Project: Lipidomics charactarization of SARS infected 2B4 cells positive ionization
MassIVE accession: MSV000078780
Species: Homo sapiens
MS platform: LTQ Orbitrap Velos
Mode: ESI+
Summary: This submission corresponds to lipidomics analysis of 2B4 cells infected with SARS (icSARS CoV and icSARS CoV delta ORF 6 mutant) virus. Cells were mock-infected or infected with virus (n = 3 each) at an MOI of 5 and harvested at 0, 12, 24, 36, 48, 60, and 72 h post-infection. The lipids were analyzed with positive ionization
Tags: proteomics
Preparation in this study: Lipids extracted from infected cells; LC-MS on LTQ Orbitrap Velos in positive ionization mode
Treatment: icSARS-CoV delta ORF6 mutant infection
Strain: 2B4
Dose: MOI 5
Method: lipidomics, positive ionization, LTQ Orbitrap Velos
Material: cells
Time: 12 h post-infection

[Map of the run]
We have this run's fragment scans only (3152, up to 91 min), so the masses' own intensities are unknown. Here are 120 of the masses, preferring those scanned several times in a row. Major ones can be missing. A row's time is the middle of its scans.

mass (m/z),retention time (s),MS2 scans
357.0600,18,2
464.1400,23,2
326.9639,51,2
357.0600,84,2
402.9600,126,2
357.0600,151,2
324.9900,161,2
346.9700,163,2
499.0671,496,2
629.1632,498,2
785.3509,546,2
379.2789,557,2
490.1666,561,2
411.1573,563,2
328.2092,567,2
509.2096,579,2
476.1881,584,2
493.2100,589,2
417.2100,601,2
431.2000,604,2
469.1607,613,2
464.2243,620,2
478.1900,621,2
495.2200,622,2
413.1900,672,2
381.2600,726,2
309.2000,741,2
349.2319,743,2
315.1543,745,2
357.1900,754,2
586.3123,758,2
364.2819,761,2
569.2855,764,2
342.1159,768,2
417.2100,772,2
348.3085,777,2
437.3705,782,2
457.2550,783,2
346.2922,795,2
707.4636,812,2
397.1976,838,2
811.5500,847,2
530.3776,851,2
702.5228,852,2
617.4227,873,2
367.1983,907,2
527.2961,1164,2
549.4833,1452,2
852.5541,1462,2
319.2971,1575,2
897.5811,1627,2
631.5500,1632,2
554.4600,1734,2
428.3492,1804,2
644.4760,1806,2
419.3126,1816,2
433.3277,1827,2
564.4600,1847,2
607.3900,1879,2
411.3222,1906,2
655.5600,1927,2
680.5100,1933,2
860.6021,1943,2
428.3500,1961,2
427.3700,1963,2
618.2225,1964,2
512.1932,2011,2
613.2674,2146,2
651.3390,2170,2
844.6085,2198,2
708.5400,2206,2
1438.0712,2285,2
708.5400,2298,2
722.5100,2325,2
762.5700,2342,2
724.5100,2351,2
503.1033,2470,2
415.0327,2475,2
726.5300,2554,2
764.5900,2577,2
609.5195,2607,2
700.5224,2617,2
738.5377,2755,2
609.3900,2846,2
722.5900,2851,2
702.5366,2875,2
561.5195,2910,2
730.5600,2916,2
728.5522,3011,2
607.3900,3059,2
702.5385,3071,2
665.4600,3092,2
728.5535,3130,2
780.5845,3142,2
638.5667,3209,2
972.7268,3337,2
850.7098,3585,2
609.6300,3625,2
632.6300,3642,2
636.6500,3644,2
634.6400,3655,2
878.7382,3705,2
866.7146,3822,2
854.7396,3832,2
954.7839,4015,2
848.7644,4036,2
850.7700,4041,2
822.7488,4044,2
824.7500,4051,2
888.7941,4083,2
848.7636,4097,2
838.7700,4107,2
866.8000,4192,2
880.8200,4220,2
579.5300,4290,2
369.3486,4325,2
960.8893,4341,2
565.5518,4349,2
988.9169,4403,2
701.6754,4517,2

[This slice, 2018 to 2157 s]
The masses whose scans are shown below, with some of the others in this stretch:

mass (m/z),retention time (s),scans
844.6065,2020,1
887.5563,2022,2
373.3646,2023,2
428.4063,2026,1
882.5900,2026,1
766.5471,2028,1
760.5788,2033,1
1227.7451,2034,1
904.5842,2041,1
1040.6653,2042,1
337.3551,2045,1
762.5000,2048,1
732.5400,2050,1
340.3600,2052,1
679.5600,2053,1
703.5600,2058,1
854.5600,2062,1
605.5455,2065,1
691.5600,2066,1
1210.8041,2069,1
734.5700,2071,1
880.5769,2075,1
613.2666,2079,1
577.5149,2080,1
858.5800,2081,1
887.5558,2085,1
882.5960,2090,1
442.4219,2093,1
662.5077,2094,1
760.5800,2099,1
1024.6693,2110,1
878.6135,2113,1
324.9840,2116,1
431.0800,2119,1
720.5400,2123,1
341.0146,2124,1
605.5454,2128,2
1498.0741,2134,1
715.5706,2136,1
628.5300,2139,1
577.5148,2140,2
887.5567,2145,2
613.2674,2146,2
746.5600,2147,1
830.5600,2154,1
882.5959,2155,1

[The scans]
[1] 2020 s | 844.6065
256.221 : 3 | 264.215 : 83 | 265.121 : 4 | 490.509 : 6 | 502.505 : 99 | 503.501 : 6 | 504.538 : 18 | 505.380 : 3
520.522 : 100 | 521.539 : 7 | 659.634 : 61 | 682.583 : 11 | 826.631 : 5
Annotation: Ion formula C46H86NO12+; adduct and structure open. A better scan would help confirm this.
Annotated peaks:
  264.215 = C13H30NO4+
  265.121 = C18H17O2+
  682.583 = C45H78O4+•

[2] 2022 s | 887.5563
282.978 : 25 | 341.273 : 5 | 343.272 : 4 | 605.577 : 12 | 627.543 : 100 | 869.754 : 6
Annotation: A weak lead: PI 38:4, C47H83O13P, [M+H]+. A better scan would help confirm this.

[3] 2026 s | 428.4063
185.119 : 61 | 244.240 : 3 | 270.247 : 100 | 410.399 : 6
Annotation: Tentative composition C26H54NO3+. A better scan would help confirm this.

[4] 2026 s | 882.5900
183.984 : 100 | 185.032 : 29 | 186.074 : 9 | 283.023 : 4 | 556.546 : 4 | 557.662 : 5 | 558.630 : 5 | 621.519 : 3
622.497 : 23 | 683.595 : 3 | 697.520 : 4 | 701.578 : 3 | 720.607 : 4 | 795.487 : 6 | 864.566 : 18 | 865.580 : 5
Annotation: Tentative composition C52H85NO8P+. A better scan would help confirm this. Some main peaks are unassigned, so the spectrum may be mixed.

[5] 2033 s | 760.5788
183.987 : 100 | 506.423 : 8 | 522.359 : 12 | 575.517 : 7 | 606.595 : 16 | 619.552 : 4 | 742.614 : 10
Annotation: Tentative composition C42H83NO8P+.

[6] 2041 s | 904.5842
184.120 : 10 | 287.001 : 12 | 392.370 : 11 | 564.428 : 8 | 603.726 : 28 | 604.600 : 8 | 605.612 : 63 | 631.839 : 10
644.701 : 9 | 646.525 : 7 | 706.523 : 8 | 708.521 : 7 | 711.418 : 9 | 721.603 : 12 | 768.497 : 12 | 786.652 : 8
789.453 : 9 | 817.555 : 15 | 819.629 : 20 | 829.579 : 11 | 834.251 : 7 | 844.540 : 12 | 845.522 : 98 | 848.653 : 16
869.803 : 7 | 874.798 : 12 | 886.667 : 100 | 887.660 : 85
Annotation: Tentative composition C47H87NO13P+.

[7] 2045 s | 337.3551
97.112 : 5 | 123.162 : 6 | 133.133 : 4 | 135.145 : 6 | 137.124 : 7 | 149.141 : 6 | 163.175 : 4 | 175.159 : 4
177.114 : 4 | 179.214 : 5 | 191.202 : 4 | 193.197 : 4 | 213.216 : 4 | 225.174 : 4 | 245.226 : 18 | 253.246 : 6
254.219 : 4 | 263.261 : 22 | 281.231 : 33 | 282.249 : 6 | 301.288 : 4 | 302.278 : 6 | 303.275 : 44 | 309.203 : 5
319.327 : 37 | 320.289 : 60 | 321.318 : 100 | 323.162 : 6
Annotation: Tentative composition C22H45N2+. Some main peaks are unassigned, so the spectrum may be mixed.

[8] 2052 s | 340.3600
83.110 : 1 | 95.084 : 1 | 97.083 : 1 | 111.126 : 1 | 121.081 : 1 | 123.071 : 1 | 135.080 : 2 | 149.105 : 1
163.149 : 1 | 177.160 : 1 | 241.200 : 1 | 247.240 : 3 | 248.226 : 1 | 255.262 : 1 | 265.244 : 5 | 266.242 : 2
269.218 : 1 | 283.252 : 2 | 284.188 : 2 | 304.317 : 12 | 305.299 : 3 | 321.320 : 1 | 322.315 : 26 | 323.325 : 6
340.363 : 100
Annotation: Low-mass fragments fit 135.080 C9H11O+, 95.084 C7H11+.

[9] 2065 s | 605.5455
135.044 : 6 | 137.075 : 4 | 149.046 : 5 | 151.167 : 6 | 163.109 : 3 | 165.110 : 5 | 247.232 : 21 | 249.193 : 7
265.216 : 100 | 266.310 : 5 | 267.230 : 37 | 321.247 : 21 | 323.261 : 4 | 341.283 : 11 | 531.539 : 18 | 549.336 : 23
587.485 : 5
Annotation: Tentative composition C39H73O4+.

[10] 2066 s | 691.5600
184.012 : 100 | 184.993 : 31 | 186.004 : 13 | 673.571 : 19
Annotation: Tentative composition C38H78N2O6P+. What was isolated is the M+2 isotope of that ion.

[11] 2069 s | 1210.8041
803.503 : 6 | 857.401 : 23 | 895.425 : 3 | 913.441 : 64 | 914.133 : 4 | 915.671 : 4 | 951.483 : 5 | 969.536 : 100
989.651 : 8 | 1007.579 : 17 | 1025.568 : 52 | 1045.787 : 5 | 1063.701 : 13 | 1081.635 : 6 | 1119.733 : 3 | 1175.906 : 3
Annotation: Tentative composition C61H109N11NaO12+.

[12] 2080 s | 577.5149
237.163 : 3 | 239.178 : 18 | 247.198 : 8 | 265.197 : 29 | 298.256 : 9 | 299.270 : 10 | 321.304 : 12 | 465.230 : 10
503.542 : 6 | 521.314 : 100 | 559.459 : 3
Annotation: Tentative composition C37H69O4+. A better scan would help confirm this.

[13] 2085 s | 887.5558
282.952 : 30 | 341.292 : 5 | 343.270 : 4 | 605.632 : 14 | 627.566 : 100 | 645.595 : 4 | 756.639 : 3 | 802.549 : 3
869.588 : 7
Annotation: C45H85NaO13P+; most likely C45H85O13P as [M+Na]+. No structure assigned. A better scan would help confirm this.

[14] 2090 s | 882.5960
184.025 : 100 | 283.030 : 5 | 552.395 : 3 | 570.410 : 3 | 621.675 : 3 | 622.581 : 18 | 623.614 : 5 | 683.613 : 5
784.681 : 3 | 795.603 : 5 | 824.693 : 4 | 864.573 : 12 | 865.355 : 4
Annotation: Tentative composition C52H85NO8P+. A better scan would help confirm this.

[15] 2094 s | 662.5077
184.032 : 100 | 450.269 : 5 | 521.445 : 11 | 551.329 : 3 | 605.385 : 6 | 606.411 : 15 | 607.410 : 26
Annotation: Tentative composition C36H73NO7P+. A better scan would help confirm this.

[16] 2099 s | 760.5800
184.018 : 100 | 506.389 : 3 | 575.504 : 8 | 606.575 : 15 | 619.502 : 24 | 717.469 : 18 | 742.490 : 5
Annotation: Tentative composition C42H83NO8P+. A better scan would help confirm this. Some main peaks are unassigned, so the spectrum may be mixed.

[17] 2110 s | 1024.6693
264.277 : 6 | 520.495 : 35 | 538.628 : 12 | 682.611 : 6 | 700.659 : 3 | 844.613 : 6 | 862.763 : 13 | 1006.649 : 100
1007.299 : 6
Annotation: Tentative composition C52H98NO18+. A better scan would help confirm this.

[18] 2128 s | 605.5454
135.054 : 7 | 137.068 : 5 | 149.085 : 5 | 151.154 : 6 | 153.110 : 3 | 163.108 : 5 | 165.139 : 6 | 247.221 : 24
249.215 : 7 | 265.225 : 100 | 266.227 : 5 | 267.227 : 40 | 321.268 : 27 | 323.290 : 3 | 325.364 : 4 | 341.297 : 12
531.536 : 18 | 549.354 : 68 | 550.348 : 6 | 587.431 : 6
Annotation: Ion formula C39H73O4+; adduct and structure open. A better scan would help confirm this.

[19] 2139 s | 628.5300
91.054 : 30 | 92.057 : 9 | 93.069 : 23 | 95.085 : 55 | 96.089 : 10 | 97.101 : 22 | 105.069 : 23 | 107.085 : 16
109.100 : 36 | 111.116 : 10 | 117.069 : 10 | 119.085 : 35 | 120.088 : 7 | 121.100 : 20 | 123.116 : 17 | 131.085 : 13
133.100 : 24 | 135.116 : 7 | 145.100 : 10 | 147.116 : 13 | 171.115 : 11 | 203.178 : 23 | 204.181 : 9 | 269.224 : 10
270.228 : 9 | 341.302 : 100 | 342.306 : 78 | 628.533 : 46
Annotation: Low-mass fragments fit 171.115 C13H15+, 147.116 C11H15+, 145.100 C11H13+, 135.116 C10H15+, 133.100 C10H13+, 131.085 C10H11+, 123.116 C9H15+, 121.100 C9H13+, 119.085 C9H11+, 117.069 C9H9+, 111.116 C8H15+, 109.100 C8H13+, 107.085 C8H11+, 105.069 C8H9+, 97.101 C7H13+, 95.085 C7H11+, 93.069 C7H9+, 91.054 C7H7+. Often a marker: 91.054 (benzyl or tropylium); isomers are possible.

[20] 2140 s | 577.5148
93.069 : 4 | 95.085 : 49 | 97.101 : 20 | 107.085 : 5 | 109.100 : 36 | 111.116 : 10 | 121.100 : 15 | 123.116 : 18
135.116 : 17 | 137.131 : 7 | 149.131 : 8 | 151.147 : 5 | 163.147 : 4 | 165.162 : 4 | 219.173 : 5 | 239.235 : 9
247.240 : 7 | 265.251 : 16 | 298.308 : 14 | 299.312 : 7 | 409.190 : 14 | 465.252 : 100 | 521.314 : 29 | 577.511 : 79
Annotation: Low-mass fragments fit 149.131 C11H17+, 137.131 C10H17+, 135.116 C10H15+, 123.116 C9H15+, 121.100 C9H13+, 111.116 C8H15+, 109.100 C8H13+, 97.101 C7H13+, 95.085 C7H11+.

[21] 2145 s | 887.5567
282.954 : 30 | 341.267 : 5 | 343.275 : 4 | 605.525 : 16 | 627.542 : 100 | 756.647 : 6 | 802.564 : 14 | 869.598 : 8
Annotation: C47H84O13P+; most likely C47H83O13P as [M+H]+. No structure assigned.
Annotated peaks:
  341.267 = C20H37O4+
  627.542 = C38H76O4P+
  802.564 = C44H83O10P+•

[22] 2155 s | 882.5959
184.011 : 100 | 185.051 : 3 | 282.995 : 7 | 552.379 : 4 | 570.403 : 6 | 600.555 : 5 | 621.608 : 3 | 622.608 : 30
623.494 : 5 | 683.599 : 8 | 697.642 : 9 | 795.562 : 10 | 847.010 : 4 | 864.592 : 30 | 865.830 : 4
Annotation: Tentative composition C52H85NO8P+. A better scan would help confirm this.
Annotated peaks:
  552.379 = C31H55NO5P+
  570.403 = C35H57NO3P+
  623.494 = C34H72O7P+
  795.562 = C49H80O6P+ (loss of C3H5NO2)

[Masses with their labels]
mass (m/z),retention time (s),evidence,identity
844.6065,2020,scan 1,probably C46H86NO12+
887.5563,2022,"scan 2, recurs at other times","tentatively PI 38:4, C47H83O13P [M+H]+ (perhaps background, or a peak's tail)"
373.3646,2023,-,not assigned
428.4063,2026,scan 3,tentatively C26H54NO3+
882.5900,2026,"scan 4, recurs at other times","tentatively C52H85NO8P+ (the spectrum may be mixed) (perhaps background, or a peak's tail)"
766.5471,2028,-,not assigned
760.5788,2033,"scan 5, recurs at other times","tentatively C42H83NO8P+ (perhaps background, or a peak's tail)"
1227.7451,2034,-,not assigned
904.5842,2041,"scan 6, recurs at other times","tentatively C47H87NO13P+ (perhaps background, or a peak's tail)"
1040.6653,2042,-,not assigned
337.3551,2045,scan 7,tentatively C22H45N2+ (the spectrum may be mixed)
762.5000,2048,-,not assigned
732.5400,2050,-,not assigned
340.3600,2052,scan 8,not assigned
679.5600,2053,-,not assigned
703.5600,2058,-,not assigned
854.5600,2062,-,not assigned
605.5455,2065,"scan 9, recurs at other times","tentatively C39H73O4+ (perhaps background, or a peak's tail)"
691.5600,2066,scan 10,perhaps an isotope peak of C38H78N2O6P+
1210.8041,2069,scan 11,tentatively C61H109N11NaO12+
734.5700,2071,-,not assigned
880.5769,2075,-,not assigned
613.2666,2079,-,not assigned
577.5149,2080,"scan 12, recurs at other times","tentatively C37H69O4+ (perhaps background, or a peak's tail)"
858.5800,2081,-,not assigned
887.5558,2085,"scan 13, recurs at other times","probably C45H85O13P [M+Na]+ (perhaps background, or a peak's tail)"
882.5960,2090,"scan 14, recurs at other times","tentatively C52H85NO8P+ (perhaps background, or a peak's tail)"
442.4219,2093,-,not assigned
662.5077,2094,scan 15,tentatively C36H73NO7P+
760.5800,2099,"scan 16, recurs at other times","tentatively C42H83NO8P+ (the spectrum may be mixed) (perhaps background, or a peak's tail)"
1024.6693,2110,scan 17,tentatively C52H98NO18+
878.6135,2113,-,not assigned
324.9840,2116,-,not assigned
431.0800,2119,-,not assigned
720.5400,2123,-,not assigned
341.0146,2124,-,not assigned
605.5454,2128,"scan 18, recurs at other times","probably C39H73O4+ (perhaps background, or a peak's tail)"
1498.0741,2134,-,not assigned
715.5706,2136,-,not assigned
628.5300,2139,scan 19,not assigned
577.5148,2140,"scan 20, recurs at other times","not assigned (perhaps background, or a peak's tail)"
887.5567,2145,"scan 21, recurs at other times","probably C47H83O13P [M+H]+ (perhaps background, or a peak's tail)"
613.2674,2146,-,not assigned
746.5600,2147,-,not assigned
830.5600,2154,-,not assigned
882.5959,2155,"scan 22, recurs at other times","tentatively C52H85NO8P+ (perhaps background, or a peak's tail)"